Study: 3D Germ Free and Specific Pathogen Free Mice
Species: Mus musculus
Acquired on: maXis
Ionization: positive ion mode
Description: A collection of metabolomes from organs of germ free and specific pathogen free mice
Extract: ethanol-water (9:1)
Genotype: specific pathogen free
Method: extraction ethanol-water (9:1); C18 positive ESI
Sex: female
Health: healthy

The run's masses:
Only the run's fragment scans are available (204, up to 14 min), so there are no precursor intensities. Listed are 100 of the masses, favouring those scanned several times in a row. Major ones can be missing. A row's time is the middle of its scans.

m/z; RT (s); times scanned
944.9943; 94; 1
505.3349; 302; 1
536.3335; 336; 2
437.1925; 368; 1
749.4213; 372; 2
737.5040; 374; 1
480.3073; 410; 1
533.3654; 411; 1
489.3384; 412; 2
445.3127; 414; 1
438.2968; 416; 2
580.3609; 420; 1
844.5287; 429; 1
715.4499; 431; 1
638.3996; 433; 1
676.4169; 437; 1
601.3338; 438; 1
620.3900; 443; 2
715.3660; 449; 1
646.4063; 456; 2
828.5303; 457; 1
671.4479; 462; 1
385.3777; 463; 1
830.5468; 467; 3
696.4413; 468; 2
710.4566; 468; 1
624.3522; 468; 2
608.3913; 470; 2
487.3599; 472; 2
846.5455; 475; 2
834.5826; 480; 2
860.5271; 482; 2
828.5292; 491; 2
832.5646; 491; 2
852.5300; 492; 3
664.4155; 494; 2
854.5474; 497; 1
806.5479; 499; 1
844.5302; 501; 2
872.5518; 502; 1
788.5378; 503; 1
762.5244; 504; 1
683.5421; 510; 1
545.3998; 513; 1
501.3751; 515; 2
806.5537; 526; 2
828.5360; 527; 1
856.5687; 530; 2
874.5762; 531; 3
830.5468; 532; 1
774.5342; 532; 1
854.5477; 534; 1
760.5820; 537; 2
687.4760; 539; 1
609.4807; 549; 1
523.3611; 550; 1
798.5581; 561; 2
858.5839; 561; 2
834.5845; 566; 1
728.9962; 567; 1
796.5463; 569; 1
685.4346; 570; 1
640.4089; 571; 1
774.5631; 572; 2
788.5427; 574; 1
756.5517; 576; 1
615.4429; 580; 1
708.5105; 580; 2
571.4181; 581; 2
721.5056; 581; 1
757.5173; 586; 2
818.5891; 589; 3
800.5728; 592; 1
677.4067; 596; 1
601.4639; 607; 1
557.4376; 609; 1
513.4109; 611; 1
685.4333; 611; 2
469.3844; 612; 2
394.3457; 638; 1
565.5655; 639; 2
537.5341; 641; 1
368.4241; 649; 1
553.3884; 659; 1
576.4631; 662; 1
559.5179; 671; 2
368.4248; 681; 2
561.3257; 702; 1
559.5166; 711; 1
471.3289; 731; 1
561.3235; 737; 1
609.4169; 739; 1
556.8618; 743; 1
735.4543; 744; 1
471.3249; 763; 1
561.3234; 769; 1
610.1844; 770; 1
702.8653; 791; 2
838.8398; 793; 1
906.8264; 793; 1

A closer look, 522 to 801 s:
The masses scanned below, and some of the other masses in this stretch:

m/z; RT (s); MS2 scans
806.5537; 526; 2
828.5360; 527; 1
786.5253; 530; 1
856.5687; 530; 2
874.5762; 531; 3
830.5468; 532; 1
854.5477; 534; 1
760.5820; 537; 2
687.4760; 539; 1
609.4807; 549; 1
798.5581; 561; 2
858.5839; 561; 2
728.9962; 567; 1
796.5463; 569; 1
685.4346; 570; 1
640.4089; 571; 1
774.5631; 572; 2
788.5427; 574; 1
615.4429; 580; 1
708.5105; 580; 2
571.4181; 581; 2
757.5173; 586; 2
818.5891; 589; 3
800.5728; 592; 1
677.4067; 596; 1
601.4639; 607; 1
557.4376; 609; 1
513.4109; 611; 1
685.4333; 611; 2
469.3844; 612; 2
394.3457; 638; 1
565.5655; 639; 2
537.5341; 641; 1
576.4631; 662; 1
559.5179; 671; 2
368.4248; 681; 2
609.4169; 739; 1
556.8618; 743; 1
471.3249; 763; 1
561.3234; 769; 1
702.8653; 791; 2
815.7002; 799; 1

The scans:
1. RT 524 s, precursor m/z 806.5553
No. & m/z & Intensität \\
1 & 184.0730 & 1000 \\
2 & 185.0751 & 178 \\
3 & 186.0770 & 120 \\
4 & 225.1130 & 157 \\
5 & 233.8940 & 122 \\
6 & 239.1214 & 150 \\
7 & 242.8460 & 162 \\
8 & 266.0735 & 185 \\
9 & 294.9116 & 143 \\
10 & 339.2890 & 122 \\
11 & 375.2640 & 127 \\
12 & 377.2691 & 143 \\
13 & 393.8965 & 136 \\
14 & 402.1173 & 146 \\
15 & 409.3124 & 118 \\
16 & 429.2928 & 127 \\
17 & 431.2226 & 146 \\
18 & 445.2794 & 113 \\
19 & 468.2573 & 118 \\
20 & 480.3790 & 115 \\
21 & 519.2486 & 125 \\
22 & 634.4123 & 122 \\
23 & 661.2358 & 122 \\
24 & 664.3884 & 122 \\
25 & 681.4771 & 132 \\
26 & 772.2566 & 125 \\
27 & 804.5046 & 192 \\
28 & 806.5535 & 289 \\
Best ion formula, uncertain: C42H81NO11P+. A better scan would help confirm this.
Assigned peaks: 225.1130 C12H17O4+ | 339.2890 C21H39O3+ | 375.2640 C20H40O4P+ | 377.2691 C23H37O4+ | 409.3124 C28H41O2+ | 431.2226 C28H31O4+ | 445.2794 C23H41O8+ | 480.3790 C25H55NO5P+ | 806.5535 C42H81NO11P+ (precursor)

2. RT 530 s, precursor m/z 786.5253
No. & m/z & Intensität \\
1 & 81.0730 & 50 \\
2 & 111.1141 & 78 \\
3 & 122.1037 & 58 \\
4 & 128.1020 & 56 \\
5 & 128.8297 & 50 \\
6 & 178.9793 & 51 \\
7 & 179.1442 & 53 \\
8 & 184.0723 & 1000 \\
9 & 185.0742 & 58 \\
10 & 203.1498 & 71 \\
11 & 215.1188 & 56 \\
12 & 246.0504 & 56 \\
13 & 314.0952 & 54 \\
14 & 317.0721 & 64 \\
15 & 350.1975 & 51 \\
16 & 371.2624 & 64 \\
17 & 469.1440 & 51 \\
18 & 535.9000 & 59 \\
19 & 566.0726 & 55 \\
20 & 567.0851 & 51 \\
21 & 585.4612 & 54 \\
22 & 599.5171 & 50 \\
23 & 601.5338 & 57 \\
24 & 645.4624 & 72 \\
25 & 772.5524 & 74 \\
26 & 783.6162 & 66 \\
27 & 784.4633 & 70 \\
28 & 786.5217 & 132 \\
Best ion formula, uncertain: C42H77NO10P+. Likely class: Glycerophospholipids.
Assigned peaks: 350.1975 C19H28NO5+ | 585.4612 C34H66O5P+ | 599.5171 C36H72O4P+ (C6H5NO6 lost) | 601.5338 C36H74O4P+ (C6H3NO6 lost) | 645.4624 C39H66O5P+ | 786.5217 C42H77NO10P+ (precursor)

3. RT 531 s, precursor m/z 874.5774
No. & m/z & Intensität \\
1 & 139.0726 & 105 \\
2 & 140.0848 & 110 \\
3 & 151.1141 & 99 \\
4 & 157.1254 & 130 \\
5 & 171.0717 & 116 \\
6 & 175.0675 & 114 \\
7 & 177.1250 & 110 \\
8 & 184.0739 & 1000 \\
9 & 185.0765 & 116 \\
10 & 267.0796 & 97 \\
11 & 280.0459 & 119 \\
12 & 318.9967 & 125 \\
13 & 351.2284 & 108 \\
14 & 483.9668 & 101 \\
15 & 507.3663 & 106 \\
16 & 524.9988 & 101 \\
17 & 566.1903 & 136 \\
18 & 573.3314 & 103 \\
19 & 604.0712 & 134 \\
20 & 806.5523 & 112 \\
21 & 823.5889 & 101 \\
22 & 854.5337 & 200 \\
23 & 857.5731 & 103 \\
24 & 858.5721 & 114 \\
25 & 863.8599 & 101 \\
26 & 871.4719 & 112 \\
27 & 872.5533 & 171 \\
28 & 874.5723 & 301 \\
Best ion formula, uncertain: C46H85NO12P+.

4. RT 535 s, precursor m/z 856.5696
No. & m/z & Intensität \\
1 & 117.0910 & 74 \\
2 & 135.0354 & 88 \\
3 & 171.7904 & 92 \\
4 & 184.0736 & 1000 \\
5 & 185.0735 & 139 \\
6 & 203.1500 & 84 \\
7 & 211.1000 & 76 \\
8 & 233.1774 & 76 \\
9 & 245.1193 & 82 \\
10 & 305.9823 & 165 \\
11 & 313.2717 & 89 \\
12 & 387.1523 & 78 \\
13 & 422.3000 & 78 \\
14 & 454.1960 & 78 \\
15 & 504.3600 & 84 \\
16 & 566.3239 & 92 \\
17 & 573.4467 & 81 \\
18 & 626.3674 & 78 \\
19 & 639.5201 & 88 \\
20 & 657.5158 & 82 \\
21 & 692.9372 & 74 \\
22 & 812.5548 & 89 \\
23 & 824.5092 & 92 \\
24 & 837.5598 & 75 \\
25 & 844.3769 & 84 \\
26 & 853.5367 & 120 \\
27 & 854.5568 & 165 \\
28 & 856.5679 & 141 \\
Best ion formula, uncertain: C46H83NO11P+. Likely class: Glycerophospholipids.
Assigned peaks: 117.0910 C6H13O2+ | 504.3600 C30H51NO3P+ | 566.3239 C30H49NO7P+ | 626.3674 C29H57NO11P+ | 639.5201 C38H71O7+ | 856.5679 C46H83NO11P+ (precursor)

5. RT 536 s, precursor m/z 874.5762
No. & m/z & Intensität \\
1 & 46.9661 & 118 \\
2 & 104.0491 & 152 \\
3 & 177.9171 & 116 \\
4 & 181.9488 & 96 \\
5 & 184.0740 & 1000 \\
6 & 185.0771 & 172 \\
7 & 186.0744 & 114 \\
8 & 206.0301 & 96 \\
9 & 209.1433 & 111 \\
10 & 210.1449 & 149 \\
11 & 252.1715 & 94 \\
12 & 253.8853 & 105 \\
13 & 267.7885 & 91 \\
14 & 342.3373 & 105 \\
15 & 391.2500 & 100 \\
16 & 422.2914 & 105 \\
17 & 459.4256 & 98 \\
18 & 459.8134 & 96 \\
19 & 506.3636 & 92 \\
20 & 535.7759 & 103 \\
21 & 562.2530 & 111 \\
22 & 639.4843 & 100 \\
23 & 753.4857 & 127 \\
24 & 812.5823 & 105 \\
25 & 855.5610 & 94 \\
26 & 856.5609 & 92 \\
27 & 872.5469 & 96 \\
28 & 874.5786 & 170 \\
Best ion formula, uncertain: C46H85NO12P+. A better scan would help confirm this.
Assigned peaks: 104.0491 C7H6N+ | 181.9488 C2HNO7P+ | 206.0301 C6H8NO7+ | 252.1715 C11H27NO3P+ | 342.3373 C21H44NO2+ | 422.2914 C24H40NO5+ | 506.3636 C26H53NO6P+ | 562.2530 C26H43O11P+• | 639.4843 C37H67O8+ | 812.5823 C45H83NO9P+ (CH2O3 lost) | 874.5786 C46H85NO12P+ (precursor)

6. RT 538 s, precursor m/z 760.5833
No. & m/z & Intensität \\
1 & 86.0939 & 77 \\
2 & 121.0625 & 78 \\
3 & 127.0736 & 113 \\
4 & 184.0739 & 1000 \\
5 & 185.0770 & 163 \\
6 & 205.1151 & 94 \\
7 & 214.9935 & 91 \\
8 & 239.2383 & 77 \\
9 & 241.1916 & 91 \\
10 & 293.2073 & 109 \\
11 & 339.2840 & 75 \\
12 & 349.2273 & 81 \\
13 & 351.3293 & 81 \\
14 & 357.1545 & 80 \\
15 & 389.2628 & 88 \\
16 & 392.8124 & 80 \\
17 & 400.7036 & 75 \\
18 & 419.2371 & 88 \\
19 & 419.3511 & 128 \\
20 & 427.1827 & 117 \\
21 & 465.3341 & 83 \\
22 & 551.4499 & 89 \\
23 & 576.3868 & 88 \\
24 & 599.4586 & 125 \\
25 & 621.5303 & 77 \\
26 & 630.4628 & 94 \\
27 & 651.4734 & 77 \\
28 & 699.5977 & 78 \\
Fragments are those of a phosphatidylcholine. Mass fits PC 34:1, C42H82NO8P, as [M+H]+. Sum composition; the individual chains are not resolved.
Assigned peaks: 239.2383 C16H31O+ | 419.3511 C27H47O3+ | 465.3341 C24H50O6P+

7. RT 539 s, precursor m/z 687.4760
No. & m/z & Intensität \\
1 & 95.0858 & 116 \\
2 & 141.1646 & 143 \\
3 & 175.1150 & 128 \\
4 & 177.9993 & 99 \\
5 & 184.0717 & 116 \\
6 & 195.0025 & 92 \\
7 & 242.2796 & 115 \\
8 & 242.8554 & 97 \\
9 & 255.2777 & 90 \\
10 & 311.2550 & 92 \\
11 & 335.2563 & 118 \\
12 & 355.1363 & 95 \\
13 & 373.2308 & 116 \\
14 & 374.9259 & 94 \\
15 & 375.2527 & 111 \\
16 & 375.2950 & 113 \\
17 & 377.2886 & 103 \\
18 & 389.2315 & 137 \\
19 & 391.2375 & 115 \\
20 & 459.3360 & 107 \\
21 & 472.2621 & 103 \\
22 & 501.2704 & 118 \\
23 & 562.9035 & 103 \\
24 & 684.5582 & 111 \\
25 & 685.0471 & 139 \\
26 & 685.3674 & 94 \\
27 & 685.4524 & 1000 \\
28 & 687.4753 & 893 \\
Small ions: 141.1646 C10H21+, 95.0858 C7H11+.

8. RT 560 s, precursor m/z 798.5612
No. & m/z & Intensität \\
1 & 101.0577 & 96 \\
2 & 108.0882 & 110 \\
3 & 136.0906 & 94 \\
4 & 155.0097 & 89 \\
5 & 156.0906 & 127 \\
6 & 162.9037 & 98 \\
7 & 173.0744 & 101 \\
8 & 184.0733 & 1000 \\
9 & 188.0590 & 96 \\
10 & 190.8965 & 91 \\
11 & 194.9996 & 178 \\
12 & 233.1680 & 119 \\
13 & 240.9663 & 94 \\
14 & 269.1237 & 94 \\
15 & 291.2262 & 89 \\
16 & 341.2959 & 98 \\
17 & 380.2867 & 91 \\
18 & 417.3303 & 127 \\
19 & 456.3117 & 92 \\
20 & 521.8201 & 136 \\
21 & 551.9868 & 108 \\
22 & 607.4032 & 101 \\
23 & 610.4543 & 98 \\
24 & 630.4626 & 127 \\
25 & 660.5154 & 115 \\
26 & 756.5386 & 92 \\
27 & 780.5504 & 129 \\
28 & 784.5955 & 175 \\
Probably PC 36:4;O, C44H80NO9P, as [M+H]+.
Assigned peaks: 155.0097 C3H8O5P+ | 607.4032 C34H58NO6P+• | 780.5504 C44H79NO8P+ (H2O lost)

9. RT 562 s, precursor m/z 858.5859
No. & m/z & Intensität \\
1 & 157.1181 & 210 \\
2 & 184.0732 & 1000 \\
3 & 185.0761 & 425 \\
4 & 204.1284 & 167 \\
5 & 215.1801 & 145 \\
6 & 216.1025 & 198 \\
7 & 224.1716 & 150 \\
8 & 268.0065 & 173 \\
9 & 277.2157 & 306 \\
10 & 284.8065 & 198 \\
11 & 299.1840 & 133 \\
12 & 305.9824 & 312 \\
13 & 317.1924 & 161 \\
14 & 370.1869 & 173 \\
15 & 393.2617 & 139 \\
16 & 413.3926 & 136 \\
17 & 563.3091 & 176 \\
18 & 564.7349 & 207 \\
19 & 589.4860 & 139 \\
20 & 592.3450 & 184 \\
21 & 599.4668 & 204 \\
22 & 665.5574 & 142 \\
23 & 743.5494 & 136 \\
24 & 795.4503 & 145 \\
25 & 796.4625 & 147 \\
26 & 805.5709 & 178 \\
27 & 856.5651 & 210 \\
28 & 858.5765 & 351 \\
Best ion formula, uncertain: C46H85NO11P+.

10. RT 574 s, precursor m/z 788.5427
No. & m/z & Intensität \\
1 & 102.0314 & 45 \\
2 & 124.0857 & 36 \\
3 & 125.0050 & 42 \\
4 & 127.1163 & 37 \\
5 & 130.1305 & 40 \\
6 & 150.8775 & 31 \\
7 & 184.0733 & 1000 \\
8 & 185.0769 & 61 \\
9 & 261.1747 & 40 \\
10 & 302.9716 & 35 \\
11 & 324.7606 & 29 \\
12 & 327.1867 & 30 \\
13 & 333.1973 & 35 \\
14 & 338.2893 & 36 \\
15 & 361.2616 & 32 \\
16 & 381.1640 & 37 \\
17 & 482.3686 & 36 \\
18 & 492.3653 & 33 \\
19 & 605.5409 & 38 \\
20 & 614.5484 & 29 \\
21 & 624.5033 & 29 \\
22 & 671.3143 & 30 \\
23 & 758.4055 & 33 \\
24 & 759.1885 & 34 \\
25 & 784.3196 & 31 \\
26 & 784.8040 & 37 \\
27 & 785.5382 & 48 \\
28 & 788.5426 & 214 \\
The ion is C42H79NO10P+. Likely class: Glycerophospholipids.

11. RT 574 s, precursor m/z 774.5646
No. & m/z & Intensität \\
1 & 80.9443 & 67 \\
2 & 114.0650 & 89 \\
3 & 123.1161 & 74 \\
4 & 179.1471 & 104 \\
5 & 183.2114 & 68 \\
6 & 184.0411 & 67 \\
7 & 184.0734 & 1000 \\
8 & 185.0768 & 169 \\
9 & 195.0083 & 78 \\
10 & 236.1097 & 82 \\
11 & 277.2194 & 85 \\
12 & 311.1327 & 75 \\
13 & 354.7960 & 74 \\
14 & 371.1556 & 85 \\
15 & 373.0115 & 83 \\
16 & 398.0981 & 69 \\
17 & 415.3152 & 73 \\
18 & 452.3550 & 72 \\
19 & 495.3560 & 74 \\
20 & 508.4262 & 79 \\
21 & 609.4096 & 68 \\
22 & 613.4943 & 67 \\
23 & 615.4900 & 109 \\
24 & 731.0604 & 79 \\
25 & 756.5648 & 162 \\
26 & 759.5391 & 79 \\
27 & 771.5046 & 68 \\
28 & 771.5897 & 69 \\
Probably PC 34:2;O, C42H80NO9P, as [M+H]+.
Assigned peaks: 123.1161 C9H15+ | 183.2114 C13H27+ | 609.4096 C31H62O9P+ (C11H19N lost) | 613.4943 C36H70O5P+ (C6H11NO4 lost) | 615.4900 C39H68O3P+

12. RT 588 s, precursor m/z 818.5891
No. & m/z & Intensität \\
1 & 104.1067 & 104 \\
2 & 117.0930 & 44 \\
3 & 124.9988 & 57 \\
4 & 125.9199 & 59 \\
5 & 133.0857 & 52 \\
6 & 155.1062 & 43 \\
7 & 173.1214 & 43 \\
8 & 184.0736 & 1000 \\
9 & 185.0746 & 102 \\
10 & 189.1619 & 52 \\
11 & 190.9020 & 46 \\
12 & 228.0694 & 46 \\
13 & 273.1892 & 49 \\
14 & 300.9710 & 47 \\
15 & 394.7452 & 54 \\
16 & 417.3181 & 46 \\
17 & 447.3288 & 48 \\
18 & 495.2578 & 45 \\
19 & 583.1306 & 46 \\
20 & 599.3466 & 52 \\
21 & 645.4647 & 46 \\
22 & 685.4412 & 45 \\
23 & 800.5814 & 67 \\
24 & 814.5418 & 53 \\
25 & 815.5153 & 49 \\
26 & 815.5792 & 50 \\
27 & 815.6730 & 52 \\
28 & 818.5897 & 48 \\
Probably PC 36:2;O2, C44H84NO10P, as [M+H]+.
Assigned peaks: 104.1067 C5H14NO+ | 155.1062 C9H15O2+ | 800.5814 C44H83NO9P+ (H2O lost) | 818.5897 C44H85NO10P+ (precursor)

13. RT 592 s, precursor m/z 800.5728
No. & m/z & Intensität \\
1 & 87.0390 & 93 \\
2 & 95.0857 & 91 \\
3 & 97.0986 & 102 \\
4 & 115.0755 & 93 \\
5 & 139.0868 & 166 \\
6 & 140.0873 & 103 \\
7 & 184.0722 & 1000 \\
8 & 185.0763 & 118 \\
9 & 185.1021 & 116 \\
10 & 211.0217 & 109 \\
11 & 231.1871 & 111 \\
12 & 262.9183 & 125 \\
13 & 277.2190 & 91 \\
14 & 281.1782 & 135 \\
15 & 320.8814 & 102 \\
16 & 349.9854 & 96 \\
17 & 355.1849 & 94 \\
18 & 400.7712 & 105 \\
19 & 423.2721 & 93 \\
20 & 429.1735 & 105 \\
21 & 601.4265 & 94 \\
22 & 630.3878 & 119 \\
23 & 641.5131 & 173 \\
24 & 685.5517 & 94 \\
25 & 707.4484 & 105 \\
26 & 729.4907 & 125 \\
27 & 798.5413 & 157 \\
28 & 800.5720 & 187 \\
Small ions: 139.0868 C7H11N2O+, 95.0857 C7H11+.

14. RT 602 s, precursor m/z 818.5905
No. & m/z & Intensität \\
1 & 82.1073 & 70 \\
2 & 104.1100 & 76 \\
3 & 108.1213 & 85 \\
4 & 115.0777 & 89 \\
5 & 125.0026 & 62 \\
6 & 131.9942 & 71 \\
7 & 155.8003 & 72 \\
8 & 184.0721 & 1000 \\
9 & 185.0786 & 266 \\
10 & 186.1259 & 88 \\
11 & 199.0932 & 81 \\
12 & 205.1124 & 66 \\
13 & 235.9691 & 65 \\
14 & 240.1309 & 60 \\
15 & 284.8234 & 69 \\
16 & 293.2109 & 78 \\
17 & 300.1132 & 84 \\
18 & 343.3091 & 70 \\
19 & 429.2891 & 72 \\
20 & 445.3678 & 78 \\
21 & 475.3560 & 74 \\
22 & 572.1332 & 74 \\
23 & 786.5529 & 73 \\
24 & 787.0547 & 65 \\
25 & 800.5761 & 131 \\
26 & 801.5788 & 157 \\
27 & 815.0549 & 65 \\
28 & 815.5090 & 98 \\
Probably PC 36:2;O2, C44H84NO10P, as [M+H]+.
Assigned peaks: 293.2109 C18H29O3+ | 445.3678 C29H49O3+ | 475.3560 C26H52O5P+ | 800.5761 C44H83NO9P+ (H2O lost)

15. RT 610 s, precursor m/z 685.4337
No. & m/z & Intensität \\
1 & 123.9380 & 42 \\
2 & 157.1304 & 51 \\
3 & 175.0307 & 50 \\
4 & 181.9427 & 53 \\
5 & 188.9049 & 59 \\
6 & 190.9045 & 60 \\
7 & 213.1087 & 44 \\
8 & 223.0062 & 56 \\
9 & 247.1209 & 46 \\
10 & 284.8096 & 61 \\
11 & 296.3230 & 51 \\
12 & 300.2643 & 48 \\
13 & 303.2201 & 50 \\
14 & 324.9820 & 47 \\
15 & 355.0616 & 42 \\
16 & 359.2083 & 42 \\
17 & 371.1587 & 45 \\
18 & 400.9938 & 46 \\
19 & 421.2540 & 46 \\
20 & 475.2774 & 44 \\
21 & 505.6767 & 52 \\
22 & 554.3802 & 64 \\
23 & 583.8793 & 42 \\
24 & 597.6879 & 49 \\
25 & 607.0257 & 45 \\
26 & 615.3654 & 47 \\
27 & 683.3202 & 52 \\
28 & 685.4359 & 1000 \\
Best ion formula, uncertain: C42H63NaO4P+. Another ion of the same compound would help confirm this.

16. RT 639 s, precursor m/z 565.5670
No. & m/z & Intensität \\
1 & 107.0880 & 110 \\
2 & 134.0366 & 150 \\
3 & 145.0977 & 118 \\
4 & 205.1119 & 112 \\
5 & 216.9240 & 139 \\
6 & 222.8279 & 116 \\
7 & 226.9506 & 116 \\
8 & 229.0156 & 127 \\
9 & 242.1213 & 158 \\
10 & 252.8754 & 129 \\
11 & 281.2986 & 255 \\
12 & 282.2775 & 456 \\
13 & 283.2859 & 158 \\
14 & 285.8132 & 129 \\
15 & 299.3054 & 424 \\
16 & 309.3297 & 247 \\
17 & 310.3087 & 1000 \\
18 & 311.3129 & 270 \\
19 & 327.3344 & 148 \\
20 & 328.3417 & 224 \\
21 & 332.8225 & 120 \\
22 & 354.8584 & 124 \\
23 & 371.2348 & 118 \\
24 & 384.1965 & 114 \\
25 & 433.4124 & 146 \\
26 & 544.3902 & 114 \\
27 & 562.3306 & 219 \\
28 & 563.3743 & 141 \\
Best ion formula, uncertain: C36H73N2O2+. Some main peaks are unassigned, so the spectrum may be mixed.

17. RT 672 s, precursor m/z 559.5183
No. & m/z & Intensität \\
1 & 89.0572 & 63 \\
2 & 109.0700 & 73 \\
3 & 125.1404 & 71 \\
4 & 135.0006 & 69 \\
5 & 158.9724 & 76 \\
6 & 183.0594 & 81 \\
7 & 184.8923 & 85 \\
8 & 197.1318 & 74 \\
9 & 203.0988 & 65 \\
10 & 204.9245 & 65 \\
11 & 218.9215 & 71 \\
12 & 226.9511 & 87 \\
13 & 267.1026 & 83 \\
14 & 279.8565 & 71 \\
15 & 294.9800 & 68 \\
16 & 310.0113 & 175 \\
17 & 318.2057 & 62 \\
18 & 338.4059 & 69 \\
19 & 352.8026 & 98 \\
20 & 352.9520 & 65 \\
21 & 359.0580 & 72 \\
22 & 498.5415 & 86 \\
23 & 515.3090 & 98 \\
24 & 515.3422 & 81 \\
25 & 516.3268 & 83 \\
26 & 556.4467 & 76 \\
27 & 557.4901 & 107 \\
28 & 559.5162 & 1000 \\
Best ion formula, uncertain: C34H68N2NaO2+. Another ion of the same compound would help confirm this.

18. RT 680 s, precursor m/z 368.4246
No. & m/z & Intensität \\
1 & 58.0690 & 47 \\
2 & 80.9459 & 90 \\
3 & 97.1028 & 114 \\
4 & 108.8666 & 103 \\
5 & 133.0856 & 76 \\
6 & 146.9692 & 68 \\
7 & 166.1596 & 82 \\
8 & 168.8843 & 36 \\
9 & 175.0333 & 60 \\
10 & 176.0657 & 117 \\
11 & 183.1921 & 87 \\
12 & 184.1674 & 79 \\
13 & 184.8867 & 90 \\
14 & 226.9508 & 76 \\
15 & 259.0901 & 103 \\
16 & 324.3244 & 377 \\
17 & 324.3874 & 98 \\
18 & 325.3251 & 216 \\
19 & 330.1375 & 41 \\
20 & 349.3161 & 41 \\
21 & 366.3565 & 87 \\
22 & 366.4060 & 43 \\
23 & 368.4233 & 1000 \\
Best ion formula, uncertain: C25H54N+. A better scan would help confirm this. Some main peaks are unassigned, so the spectrum may be mixed.

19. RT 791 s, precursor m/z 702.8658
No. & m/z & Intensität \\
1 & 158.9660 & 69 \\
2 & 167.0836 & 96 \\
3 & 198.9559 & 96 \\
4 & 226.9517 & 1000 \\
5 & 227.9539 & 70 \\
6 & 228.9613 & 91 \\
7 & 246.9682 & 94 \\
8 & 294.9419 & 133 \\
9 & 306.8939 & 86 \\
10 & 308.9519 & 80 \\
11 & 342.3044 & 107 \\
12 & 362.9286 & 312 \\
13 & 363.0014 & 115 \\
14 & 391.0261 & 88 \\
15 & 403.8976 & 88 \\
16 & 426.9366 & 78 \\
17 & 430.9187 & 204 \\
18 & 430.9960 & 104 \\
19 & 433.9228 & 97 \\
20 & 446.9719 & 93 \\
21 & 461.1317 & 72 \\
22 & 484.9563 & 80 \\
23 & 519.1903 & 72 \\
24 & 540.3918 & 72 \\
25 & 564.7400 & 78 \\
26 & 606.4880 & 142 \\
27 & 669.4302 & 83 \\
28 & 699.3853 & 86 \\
Likely salt cluster ion. A better scan would help confirm this.

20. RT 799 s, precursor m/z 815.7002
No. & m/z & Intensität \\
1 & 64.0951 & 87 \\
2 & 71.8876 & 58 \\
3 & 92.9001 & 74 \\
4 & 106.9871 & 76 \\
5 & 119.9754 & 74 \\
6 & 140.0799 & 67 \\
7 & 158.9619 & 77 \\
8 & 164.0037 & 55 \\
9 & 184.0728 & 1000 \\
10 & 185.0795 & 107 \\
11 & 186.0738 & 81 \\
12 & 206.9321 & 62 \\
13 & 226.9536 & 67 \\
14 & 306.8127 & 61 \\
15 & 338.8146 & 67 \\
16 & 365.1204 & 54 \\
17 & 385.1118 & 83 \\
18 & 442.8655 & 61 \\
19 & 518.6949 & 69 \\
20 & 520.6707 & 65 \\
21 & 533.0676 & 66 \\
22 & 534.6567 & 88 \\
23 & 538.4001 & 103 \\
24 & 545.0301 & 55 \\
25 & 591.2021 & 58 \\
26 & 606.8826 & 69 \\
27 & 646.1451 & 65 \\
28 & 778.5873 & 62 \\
Level 3: SM 42:1;O2 | C47H95N2O6P | [M+H]+.

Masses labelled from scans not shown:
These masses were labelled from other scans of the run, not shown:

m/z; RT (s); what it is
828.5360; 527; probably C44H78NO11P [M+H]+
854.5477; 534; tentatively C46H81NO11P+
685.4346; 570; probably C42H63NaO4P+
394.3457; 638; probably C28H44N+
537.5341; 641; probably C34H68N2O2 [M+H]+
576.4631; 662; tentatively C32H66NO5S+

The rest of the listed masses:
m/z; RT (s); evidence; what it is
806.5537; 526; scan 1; tentatively C42H81NO11P+
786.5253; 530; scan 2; tentatively C42H77NO10P+
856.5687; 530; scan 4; tentatively C46H83NO11P+
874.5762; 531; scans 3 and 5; tentatively C46H85NO12P+
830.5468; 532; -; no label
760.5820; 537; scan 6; PC 34:1, C42H82NO8P [M+H]+
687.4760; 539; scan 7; no label
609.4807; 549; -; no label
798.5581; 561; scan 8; likely PC 36:4;O, C44H80NO9P [M+H]+
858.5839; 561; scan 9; tentatively C46H85NO11P+
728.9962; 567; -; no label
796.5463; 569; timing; probably [M+Na]+ of the molecule that gives 774.5631 (likely PC 34:2;O)
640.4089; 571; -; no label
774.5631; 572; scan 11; likely PC 34:2;O, C42H80NO9P [M+H]+
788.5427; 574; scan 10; C42H79NO10P+
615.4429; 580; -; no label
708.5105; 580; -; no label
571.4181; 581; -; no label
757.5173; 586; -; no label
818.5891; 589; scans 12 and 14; likely PC 36:2;O2, C44H84NO10P [M+H]+
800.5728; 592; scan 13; no label
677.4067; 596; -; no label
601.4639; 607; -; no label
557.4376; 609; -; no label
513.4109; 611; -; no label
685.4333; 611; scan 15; tentatively C42H63NaO4P+
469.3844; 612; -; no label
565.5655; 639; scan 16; tentatively C36H73N2O2+ (the spectrum may be mixed)
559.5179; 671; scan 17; tentatively C34H68N2NaO2+
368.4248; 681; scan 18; tentatively C25H54N+ (the spectrum may be mixed)
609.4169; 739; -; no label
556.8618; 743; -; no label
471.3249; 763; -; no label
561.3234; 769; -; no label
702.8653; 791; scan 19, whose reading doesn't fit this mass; no label
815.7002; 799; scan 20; SM 42:1;O2, C47H95N2O6P [M+H]+

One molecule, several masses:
- At 572 s, 2 masses probably come from one molecule, likely PC 34:2;O (C42H80NO9P): 774.5631 [M+H]+ and 796.5463 [M+Na]+.